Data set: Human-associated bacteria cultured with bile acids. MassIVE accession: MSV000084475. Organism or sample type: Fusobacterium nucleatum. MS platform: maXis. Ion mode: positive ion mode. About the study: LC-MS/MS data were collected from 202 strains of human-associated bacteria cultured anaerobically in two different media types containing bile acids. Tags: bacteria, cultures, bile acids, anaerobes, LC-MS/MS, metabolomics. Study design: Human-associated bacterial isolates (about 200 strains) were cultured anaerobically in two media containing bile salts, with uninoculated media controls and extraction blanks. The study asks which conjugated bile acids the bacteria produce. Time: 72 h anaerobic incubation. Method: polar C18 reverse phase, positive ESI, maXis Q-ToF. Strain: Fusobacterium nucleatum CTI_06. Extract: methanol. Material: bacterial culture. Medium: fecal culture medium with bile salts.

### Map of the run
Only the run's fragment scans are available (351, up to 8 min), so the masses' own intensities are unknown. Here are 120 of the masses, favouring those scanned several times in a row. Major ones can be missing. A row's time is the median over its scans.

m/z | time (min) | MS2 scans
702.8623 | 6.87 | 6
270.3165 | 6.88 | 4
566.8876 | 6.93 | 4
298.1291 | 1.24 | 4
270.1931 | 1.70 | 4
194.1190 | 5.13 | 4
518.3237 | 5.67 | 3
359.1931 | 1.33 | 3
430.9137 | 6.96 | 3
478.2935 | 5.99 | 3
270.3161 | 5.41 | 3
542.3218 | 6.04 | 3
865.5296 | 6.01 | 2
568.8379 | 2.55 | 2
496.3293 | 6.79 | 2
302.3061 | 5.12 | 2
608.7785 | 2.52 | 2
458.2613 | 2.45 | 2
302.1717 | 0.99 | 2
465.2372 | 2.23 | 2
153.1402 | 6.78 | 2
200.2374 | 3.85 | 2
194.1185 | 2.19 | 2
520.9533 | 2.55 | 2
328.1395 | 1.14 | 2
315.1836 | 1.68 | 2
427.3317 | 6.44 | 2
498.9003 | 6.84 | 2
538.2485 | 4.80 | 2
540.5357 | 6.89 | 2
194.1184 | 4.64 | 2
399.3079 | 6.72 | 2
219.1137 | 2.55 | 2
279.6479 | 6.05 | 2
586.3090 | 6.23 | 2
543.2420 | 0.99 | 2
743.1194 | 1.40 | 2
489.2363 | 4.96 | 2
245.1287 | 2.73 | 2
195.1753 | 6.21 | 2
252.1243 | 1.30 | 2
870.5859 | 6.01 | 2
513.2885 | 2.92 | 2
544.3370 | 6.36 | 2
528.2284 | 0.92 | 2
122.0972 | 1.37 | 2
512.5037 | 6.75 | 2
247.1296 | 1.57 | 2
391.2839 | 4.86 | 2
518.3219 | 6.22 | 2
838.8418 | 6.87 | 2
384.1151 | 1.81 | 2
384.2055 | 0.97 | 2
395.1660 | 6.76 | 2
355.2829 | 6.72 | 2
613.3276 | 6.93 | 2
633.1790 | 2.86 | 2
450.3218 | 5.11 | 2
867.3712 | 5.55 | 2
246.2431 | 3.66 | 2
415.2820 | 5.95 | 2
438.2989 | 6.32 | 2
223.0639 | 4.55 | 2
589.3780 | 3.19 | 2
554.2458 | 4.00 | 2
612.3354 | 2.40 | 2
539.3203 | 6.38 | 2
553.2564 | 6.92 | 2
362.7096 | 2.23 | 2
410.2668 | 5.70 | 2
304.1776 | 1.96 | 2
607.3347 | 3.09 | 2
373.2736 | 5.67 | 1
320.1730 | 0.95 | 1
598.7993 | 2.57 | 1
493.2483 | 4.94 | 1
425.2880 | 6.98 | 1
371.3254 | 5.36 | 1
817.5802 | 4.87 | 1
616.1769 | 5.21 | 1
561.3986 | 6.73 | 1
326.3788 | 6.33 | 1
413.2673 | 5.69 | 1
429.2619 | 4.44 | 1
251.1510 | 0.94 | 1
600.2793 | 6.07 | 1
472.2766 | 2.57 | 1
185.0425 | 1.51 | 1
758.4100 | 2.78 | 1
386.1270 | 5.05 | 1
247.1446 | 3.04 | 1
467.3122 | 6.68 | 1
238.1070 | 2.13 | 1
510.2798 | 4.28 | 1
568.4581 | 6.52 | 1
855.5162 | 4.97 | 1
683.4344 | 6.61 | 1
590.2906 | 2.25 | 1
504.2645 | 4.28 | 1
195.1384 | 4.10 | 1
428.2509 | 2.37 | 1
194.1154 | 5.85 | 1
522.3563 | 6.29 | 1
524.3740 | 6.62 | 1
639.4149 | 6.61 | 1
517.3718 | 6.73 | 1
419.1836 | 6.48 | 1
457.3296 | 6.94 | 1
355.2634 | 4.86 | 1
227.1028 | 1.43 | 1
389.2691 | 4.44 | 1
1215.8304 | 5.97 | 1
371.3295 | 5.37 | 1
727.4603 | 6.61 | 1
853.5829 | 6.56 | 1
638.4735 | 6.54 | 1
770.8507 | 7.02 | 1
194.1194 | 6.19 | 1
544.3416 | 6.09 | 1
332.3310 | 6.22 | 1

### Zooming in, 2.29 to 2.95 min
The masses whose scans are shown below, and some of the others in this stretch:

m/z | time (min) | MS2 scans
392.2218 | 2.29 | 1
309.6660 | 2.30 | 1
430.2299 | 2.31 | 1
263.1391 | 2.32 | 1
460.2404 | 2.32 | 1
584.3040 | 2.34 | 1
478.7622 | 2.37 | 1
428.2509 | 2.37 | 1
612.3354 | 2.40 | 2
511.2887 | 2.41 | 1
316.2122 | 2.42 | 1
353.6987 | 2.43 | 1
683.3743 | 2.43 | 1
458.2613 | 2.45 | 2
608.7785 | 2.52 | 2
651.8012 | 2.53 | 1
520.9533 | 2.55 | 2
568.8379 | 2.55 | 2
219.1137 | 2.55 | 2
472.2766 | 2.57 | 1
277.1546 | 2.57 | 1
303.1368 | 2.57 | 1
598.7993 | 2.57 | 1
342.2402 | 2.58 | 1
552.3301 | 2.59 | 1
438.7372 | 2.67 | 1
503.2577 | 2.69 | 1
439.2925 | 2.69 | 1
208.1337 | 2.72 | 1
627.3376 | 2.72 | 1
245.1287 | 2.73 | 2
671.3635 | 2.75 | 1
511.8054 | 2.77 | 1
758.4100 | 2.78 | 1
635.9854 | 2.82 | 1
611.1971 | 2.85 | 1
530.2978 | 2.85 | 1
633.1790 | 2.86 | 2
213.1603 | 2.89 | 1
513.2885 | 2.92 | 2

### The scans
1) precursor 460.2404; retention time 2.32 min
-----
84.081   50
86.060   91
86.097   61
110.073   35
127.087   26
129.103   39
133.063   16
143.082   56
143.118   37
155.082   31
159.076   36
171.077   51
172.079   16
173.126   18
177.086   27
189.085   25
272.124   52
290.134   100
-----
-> Fragments with one fitting formula: 171.077 C7H11N2O3+, 159.076 C6H11N2O3+, 129.103 C6H13N2O+, 86.097 C5H12N+, 86.060 C4H8NO+, 84.081 C5H10N+. Commonly read as 86.097 (leucine or isoleucine immonium), 84.081 (lysine or pipecolate immonium), though other structures fit.

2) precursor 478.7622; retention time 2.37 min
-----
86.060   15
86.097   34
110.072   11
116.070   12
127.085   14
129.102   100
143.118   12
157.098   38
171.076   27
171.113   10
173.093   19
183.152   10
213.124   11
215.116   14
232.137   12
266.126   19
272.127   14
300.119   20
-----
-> Fragments with one fitting formula: 173.093 C7H13N2O3+, 171.076 C7H11N2O3+, 116.070 C5H10NO2+, 86.097 C5H12N+, 86.060 C4H8NO+. Commonly read as 86.097 (leucine or isoleucine immonium), though other structures fit.

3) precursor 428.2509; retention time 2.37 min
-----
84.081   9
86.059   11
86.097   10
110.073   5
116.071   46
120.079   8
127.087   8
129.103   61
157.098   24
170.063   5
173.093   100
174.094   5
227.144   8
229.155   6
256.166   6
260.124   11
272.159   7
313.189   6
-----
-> C19H34N5O6+; most likely C19H33N5O6 as [M+H]+. No structure assigned.
Structure candidates for C19H33N5O6 [M+H]+, most likely first: 10% CC(C)C(NC(=O)CN)C(=O)NC(C(=O)NCC(=O)N1CCCC1C(=O)O)C(C)C (in silico) | 90% other
Annotated peaks: 313.189 = C14H25N4O4+ | 272.159 = C7H22N5O6+ | 260.124 = C10H18N3O5+ | 256.166 = C12H22N3O3+ | 229.155 = C11H21N2O3+ | 227.144 = C16H19O+ | 173.093 = C7H13N2O3+ | 157.098 = C7H13N2O2+ | 129.103 = C6H13N2O+ | 127.087 = C6H11N2O+ | 116.071 = C5H10NO2+ | 110.073 = C5H8N3+ | 86.097 = C5H12N+ | 84.081 = C5H10N+

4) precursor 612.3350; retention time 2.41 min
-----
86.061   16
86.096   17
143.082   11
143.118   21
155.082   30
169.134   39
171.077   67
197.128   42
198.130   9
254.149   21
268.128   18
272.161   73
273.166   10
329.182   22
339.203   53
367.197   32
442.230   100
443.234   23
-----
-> Tentative composition C27H46N7O9+.
Annotated peaks: 197.128 = C10H17N2O2+ | 171.077 = C7H11N2O3+ | 169.134 = C9H17N2O+ | 155.082 = C7H11N2O2+ | 143.118 = C7H15N2O+ | 143.082 = C6H11N2O2+ | 86.096 = C5H12N+ | 86.061 = C4H8NO+

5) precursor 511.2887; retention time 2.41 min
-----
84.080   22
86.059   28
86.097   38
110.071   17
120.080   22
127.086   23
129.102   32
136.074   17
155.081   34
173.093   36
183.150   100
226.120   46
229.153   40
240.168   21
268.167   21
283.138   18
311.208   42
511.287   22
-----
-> Tentative composition C23H39N6O7+.
Annotated peaks: 511.287 = C23H39N6O7+ (precursor) | 283.138 = C7H19N6O6+ | 268.167 = C13H22N3O3+ | 240.168 = C7H22N5O4+ | 226.120 = C10H16N3O3+ | 183.150 = C10H19N2O+ | 173.093 = C7H13N2O3+ | 155.081 = C5H9N5O+• | 129.102 = C6H13N2O+ | 120.080 = C8H10N+ | 110.071 = C5H8N3+ | 86.097 = C5H12N+

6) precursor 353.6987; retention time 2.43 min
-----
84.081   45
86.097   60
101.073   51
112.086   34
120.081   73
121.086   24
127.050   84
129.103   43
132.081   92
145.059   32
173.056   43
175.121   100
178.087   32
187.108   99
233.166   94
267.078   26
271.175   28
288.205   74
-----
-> Fragments with one fitting formula: 132.081 C9H10N+, 129.103 C6H13N2O+, 127.050 C5H7N2O2+, 120.081 C8H10N+, 86.097 C5H12N+, 84.081 C5H10N+. Commonly read as 120.081 (phenylalanine immonium), 86.097 (leucine or isoleucine immonium), 84.081 (lysine or pipecolate immonium), though other structures fit.

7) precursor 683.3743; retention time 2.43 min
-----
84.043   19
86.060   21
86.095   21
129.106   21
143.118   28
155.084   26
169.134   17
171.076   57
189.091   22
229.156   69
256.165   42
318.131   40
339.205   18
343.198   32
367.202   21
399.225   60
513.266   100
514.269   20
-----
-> Fragments with one fitting formula: 86.060 C4H8NO+.

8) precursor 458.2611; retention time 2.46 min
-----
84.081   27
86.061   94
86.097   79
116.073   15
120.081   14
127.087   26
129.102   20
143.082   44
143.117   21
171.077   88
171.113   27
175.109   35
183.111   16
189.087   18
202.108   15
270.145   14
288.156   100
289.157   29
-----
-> Tentative composition C20H36N5O7+.
Structure candidates for C20H35N5O7 [M+H]+, most likely first: 11% CC(=O)NC(CCCCN)C(=O)N1CC(O)CC1C(=O)NCC(=O)NC(C(=O)O)C(C)C (in silico) | 89% other
Annotated peaks: 288.156 = C12H22N3O5+ | 270.145 = C12H20N3O4+ | 189.087 = C7H13N2O4+ | 183.111 = C7H13N5O+• | 175.109 = C7H15N2O3+ | 171.113 = C8H15N2O2+ | 171.077 = C7H11N2O3+ | 143.082 = C6H11N2O2+ | 129.102 = C6H13N2O+ | 127.087 = C6H11N2O+ | 120.081 = C8H10N+ | 86.097 = C5H12N+ | 86.061 = C4H8NO+ | 84.081 = C5H10N+

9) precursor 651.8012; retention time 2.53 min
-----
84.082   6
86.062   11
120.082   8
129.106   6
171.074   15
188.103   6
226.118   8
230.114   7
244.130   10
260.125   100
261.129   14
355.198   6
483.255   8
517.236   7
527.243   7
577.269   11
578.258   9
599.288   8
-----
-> Fragments with one fitting formula: 120.082 C8H10N+, 84.082 C5H10N+.

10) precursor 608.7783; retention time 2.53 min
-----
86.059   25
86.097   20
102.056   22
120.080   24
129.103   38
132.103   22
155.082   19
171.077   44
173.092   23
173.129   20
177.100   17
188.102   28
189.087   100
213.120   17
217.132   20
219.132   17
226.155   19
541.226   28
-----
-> Fragments with one fitting formula: 171.077 C7H11N2O3+, 132.103 C6H14NO2+, 129.103 C6H13N2O+, 102.056 C4H8NO2+, 86.097 C5H12N+. Commonly read as 86.097 (leucine or isoleucine immonium), though other structures fit.

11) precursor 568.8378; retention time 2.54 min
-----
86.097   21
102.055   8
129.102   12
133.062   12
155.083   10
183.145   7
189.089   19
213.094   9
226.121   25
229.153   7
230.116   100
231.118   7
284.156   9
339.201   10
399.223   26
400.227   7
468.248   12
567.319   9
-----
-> Fragments with one fitting formula: 102.055 C4H8NO2+, 86.097 C5H12N+. Commonly read as 86.097 (leucine or isoleucine immonium), though other structures fit.

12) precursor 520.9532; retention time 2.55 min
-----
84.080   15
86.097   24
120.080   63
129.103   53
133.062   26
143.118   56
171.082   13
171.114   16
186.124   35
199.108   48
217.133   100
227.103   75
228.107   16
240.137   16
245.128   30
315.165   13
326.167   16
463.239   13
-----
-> Fragments with one fitting formula: 120.080 C8H10N+, 86.097 C5H12N+, 84.080 C5H10N+. Commonly read as 120.080 (phenylalanine immonium), 86.097 (leucine or isoleucine immonium), though other structures fit.

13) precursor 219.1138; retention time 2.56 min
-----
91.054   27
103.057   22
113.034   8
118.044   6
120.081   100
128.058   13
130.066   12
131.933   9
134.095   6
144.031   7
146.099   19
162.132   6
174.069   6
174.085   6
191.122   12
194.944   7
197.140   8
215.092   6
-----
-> C12H15N2O2+; most likely C12H14N2O2 as [M+H]+. No structure assigned. This scan alone may not settle the call.
Structure candidates for C12H14N2O2 [M+H]+, most likely first: 40% Cyclo(L-Phe-Ala), CC1NC(=O)C(Cc2ccccc2)NC1=O | 60% other
Annotated peaks: 130.066 = C9H8N+ (loss of C3H7NO2) | 120.081 = C8H10N+ (loss of C4H5NO2) | 113.034 = C4H5N2O2+ | 91.054 = C7H7+

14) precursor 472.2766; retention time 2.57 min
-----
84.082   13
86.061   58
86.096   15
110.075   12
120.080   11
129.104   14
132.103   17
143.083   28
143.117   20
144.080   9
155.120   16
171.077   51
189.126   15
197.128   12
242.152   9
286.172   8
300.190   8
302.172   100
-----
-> C21H38N5O7+; most likely C21H37N5O7 as [M+H]+. No structure assigned. Class: Carboxylic acids and derivatives. This scan alone may not settle the call.
Annotated peaks: 302.172 = C13H24N3O5+ | 300.190 = C9H26N5O6+ | 286.172 = C8H24N5O6+ | 197.128 = C10H17N2O2+ | 189.126 = C11H15N3+• | 171.077 = C7H11N2O3+ | 143.083 = C6H11N2O2+ | 132.103 = C6H14NO2+ | 120.080 = C8H10N+ | 86.096 = C5H12N+ | 86.061 = C4H8NO+

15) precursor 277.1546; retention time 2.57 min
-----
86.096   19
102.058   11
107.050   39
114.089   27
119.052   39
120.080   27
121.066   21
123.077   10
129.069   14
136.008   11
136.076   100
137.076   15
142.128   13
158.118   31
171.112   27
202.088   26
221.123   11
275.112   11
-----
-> C15H21N2O3+; most likely C15H20N2O3 as [M+H]+. No structure assigned. Class: Carboxylic acids and derivatives.
Structure candidates, most likely first: 14% Cyclo(Tyr-Leu), CC(C)CC1NC(=O)C(Cc2ccc(O)cc2)NC1=O as [M+H]+ | 8% CCC(C)C1NC(=O)C(Cc2ccc(O)cc2)NC1=O as [M+H]+ | 3% H-Tyr-Leu-OH, CC(C)CC(NC(=O)C(N)Cc1ccc(O)cc1)C(=O)O as [M+H-H2O]+ | 75% other
Annotated peaks: 202.088 = C12H12NO2+ (loss of C3H9NO) | 158.118 = C8H16NO2+ | 136.076 = C8H10NO+ | 123.077 = C3H11N2O3+ | 120.080 = C8H10N+ | 107.050 = C7H7O+ | 86.096 = C5H12N+

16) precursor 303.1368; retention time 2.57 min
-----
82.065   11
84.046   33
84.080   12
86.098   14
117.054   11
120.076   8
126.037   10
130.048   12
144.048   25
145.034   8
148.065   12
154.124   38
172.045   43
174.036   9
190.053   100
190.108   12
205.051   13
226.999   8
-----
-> Tentative composition C13H23N2O4S+.
Annotated peaks: 190.108 = C8H16NO4+ | 190.053 = C7H12NO3S+ | 154.124 = C9H16NO+ | 144.048 = C6H10NOS+ | 126.037 = C6H8NS+ | 117.054 = C5H9O3+ | 84.080 = C5H10N+ | 82.065 = C5H8N+

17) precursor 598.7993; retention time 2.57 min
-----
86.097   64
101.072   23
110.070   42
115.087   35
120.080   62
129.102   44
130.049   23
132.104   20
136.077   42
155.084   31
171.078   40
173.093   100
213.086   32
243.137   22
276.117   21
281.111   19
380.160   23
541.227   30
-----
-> Fragments with one fitting formula: 136.077 C8H10NO+, 120.080 C8H10N+, 115.087 C5H11N2O+, 101.072 C4H9N2O+, 86.097 C5H12N+. Commonly read as 136.077 (tyrosine immonium), 120.080 (phenylalanine immonium), 86.097 (leucine or isoleucine immonium), though other structures fit.

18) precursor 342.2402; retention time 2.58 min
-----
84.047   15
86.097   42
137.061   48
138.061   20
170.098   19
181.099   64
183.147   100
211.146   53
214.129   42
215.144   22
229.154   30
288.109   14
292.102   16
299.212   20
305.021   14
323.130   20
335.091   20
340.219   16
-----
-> The ion is C17H32N3O4+. This scan alone may not settle the call. Some main peaks are unassigned, so the spectrum may be mixed.

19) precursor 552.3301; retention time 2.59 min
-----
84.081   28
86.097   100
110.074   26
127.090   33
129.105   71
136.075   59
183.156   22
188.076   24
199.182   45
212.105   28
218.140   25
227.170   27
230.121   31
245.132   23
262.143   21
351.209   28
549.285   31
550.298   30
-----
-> Fragments with one fitting formula: 86.097 C5H12N+, 84.081 C5H10N+. Commonly read as 86.097 (leucine or isoleucine immonium), 84.081 (lysine or pipecolate immonium), though other structures fit.

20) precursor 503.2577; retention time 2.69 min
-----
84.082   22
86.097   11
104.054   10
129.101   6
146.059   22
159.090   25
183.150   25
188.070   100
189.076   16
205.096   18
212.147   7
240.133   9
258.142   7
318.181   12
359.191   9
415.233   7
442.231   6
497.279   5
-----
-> Fragments with one fitting formula: 86.097 C5H12N+, 84.082 C5H10N+. Commonly read as 84.082 (lysine or pipecolate immonium), though other structures fit.

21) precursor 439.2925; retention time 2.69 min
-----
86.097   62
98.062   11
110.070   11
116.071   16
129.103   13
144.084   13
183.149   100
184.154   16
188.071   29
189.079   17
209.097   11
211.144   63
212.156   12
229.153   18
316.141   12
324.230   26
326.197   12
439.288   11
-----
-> Tentative composition C22H39N4O5+. This scan alone may not settle the call.
Annotated peaks: 439.288 = C22H39N4O5+ (precursor) | 326.197 = C17H28NO5+ | 324.230 = C17H30N3O3+ | 212.156 = C16H20+• | 211.144 = C11H19N2O2+ | 209.097 = C15H13O+ | 189.079 = C11H11NO2+• | 188.071 = C11H10NO2+ | 183.149 = C10H19N2O+ | 129.103 = C6H13N2O+ | 116.071 = C5H10NO2+ | 86.097 = C5H12N+

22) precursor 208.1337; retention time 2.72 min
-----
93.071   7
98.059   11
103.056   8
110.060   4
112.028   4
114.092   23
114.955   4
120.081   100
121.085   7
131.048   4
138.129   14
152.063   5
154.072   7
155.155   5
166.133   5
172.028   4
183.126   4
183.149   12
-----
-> The ion is C12H18NO2+. This scan alone may not settle the call.
Annotated peaks: 138.129 = C9H16N+ (loss of C3H2O2) | 120.081 = C8H10N+ (loss of C4H8O2) | 114.092 = C6H12NO+ (loss of C6H6O) | 103.056 = C8H7+ | 93.071 = C7H9+

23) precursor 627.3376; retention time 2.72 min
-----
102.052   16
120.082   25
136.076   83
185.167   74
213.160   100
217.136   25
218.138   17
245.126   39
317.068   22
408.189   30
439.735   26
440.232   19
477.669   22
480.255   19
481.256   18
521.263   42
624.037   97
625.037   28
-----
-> Fragments with one fitting formula: 120.082 C8H10N+. Commonly read as 120.082 (phenylalanine immonium), though other structures fit.

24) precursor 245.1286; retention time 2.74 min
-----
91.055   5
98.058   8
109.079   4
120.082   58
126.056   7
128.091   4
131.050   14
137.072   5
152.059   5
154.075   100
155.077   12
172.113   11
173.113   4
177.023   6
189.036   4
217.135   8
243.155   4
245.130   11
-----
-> [M+H]+ of C14H16N2O2; a weak lead is cyclo(L-Phe-D-Pro), O=C1NC(Cc2ccccc2)C(=O)N2CCCC12 or something close to it.
Annotated peaks: 245.130 = C14H17N2O2+ (precursor) | 217.135 = C13H17N2O+ (loss of CO) | 172.113 = C12H14N+ (loss of C2H3NO2) | 154.075 = C7H10N2O2+• | 137.072 = C7H9N2O+ | 131.050 = C9H7O+ | 126.056 = C6H8NO2+ | 120.082 = C8H10N+ | 91.055 = C7H7+

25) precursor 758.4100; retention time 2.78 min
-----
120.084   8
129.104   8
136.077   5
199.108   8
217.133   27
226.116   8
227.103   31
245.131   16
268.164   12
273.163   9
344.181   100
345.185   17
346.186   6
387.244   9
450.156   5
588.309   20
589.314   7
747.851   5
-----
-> C37H56N7O10+; most likely C37H55N7O10 as [M+H]+. No structure assigned. This scan alone may not settle the call.
Structure candidates for C37H55N7O10 [M+H]+, most likely first: 11% CC(NC(=O)C(N)C(C)C)C(=O)N1CCCC1C(=O)NC(Cc1ccccc1)C(=O)N1CCCC1C(=O)NC(CCC(=O)O)C(=O)NC(C(=O)O)C(C)C (in silico) | 89% other
Annotated peaks: 588.309 = C34H42N3O6+ | 450.156 = C25H24NO7+ | 245.131 = C14H17N2O2+ | 227.103 = C10H15N2O4+ | 226.116 = C5H16N5O5+ | 199.108 = C9H15N2O3+

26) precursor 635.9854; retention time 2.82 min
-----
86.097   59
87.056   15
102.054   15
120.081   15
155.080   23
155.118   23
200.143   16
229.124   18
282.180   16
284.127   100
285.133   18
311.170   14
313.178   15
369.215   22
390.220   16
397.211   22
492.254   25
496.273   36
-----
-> Fragments with one fitting formula: 120.081 C8H10N+, 87.056 C3H7N2O+, 86.097 C5H12N+. Commonly read as 120.081 (phenylalanine immonium), 86.097 (leucine or isoleucine immonium), though other structures fit.

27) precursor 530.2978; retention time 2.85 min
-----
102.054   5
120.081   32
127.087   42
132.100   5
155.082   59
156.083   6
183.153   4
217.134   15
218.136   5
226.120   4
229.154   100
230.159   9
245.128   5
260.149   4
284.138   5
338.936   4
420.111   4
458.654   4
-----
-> [M+H]+ of C27H39N5O6; a weak lead is CCC(C)C(NC(=O)C1CCCN1C(=O)C(Cc1ccccc1)NC(=O)C1CCCN1C(=O)CN)C(=O)O or something close to it.
Structure candidates for C27H39N5O6 [M+H]+, most likely first: 20% CCC(C)C(NC(=O)C1CCCN1C(=O)C(Cc1ccccc1)NC(=O)C1CCCN1C(=O)CN)C(=O)O | 13% CC(C)CC(NC(=O)C1CCCN1C(=O)C(Cc1ccccc1)NC(=O)C1CCCN1C(=O)CN)C(=O)O | 67% other
Annotated peaks: 217.134 = C13H17N2O+ | 155.082 = C7H11N2O2+ | 127.087 = C6H11N2O+ | 120.081 = C8H10N+ | 102.054 = C4H8NO2+

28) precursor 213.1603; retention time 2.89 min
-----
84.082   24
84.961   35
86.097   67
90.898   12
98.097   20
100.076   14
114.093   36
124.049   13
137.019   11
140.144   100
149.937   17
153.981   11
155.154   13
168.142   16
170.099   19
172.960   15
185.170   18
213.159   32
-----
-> Tentative composition C11H21N2O2+.
Annotated peaks: 213.159 = C11H21N2O2+ (precursor) | 155.154 = C9H19N2+ (loss of C2H2O2) | 140.144 = C9H18N+ (loss of C2H3NO2) | 114.093 = C6H12NO+ (loss of C5H9NO) | 100.076 = C5H10NO+ | 98.097 = C6H12N+ | 86.097 = C5H12N+ | 84.082 = C5H10N+

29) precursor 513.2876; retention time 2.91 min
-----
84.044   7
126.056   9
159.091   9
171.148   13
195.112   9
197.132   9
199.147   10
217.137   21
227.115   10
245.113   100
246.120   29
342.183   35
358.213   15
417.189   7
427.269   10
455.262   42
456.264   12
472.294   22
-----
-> Fragments with one fitting formula: 126.056 C6H8NO2+, 84.044 C4H6NO+.

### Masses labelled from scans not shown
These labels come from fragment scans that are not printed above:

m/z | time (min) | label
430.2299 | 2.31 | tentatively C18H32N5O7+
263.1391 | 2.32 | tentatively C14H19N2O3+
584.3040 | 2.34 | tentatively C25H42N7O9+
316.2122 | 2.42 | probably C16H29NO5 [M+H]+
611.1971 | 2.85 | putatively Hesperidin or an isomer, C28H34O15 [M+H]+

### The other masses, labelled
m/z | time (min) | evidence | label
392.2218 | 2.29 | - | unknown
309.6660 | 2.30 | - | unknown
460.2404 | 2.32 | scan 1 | unknown
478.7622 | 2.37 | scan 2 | unknown
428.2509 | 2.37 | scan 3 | probably C19H33N5O6 [M+H]+
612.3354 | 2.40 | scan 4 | tentatively C27H46N7O9+
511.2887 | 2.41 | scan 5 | tentatively C23H39N6O7+
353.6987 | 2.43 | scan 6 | unknown
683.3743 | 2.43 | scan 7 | unknown
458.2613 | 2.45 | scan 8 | tentatively C20H36N5O7+
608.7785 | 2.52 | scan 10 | unknown
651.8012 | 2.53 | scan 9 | unknown
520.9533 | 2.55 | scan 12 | unknown
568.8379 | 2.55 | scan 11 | unknown
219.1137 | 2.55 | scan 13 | probably C12H14N2O2 [M+H]+
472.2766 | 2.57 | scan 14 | probably C21H37N5O7 [M+H]+
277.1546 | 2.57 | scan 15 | probably C15H20N2O3 [M+H]+
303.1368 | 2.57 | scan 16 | tentatively C13H23N2O4S+
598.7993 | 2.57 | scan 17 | unknown
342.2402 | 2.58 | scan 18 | probably C17H32N3O4+ (the spectrum may be mixed)
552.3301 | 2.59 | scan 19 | unknown
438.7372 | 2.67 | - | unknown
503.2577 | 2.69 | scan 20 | unknown
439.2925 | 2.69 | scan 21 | tentatively C22H39N4O5+
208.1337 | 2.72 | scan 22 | probably C12H18NO2+
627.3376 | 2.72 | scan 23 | unknown
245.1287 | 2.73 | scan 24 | tentatively cyclo(L-Phe-D-Pro) or an isomer, C14H16N2O2 [M+H]+
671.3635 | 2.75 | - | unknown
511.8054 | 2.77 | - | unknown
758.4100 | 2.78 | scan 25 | probably C37H55N7O10 [M+H]+
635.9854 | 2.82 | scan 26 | unknown
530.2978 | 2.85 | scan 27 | tentatively CCC(C)C(NC(=O)C1CCCN1C(=O)C(Cc1ccccc1)NC(=O)C1CCCN1C(=O)CN)C(=O)O or an isomer, C27H39N5O6 [M+H]+
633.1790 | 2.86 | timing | probably [M+Na]+ of the molecule that gives 611.1971 (putatively Hesperidin or an isomer)
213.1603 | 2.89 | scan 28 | tentatively C11H21N2O2+
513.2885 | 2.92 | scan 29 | unknown

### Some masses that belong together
- At 2.85 min, 2 masses probably come from one molecule, putatively Hesperidin or an isomer (C28H34O15): 611.1971 [M+H]+ and 633.1790 [M+Na]+.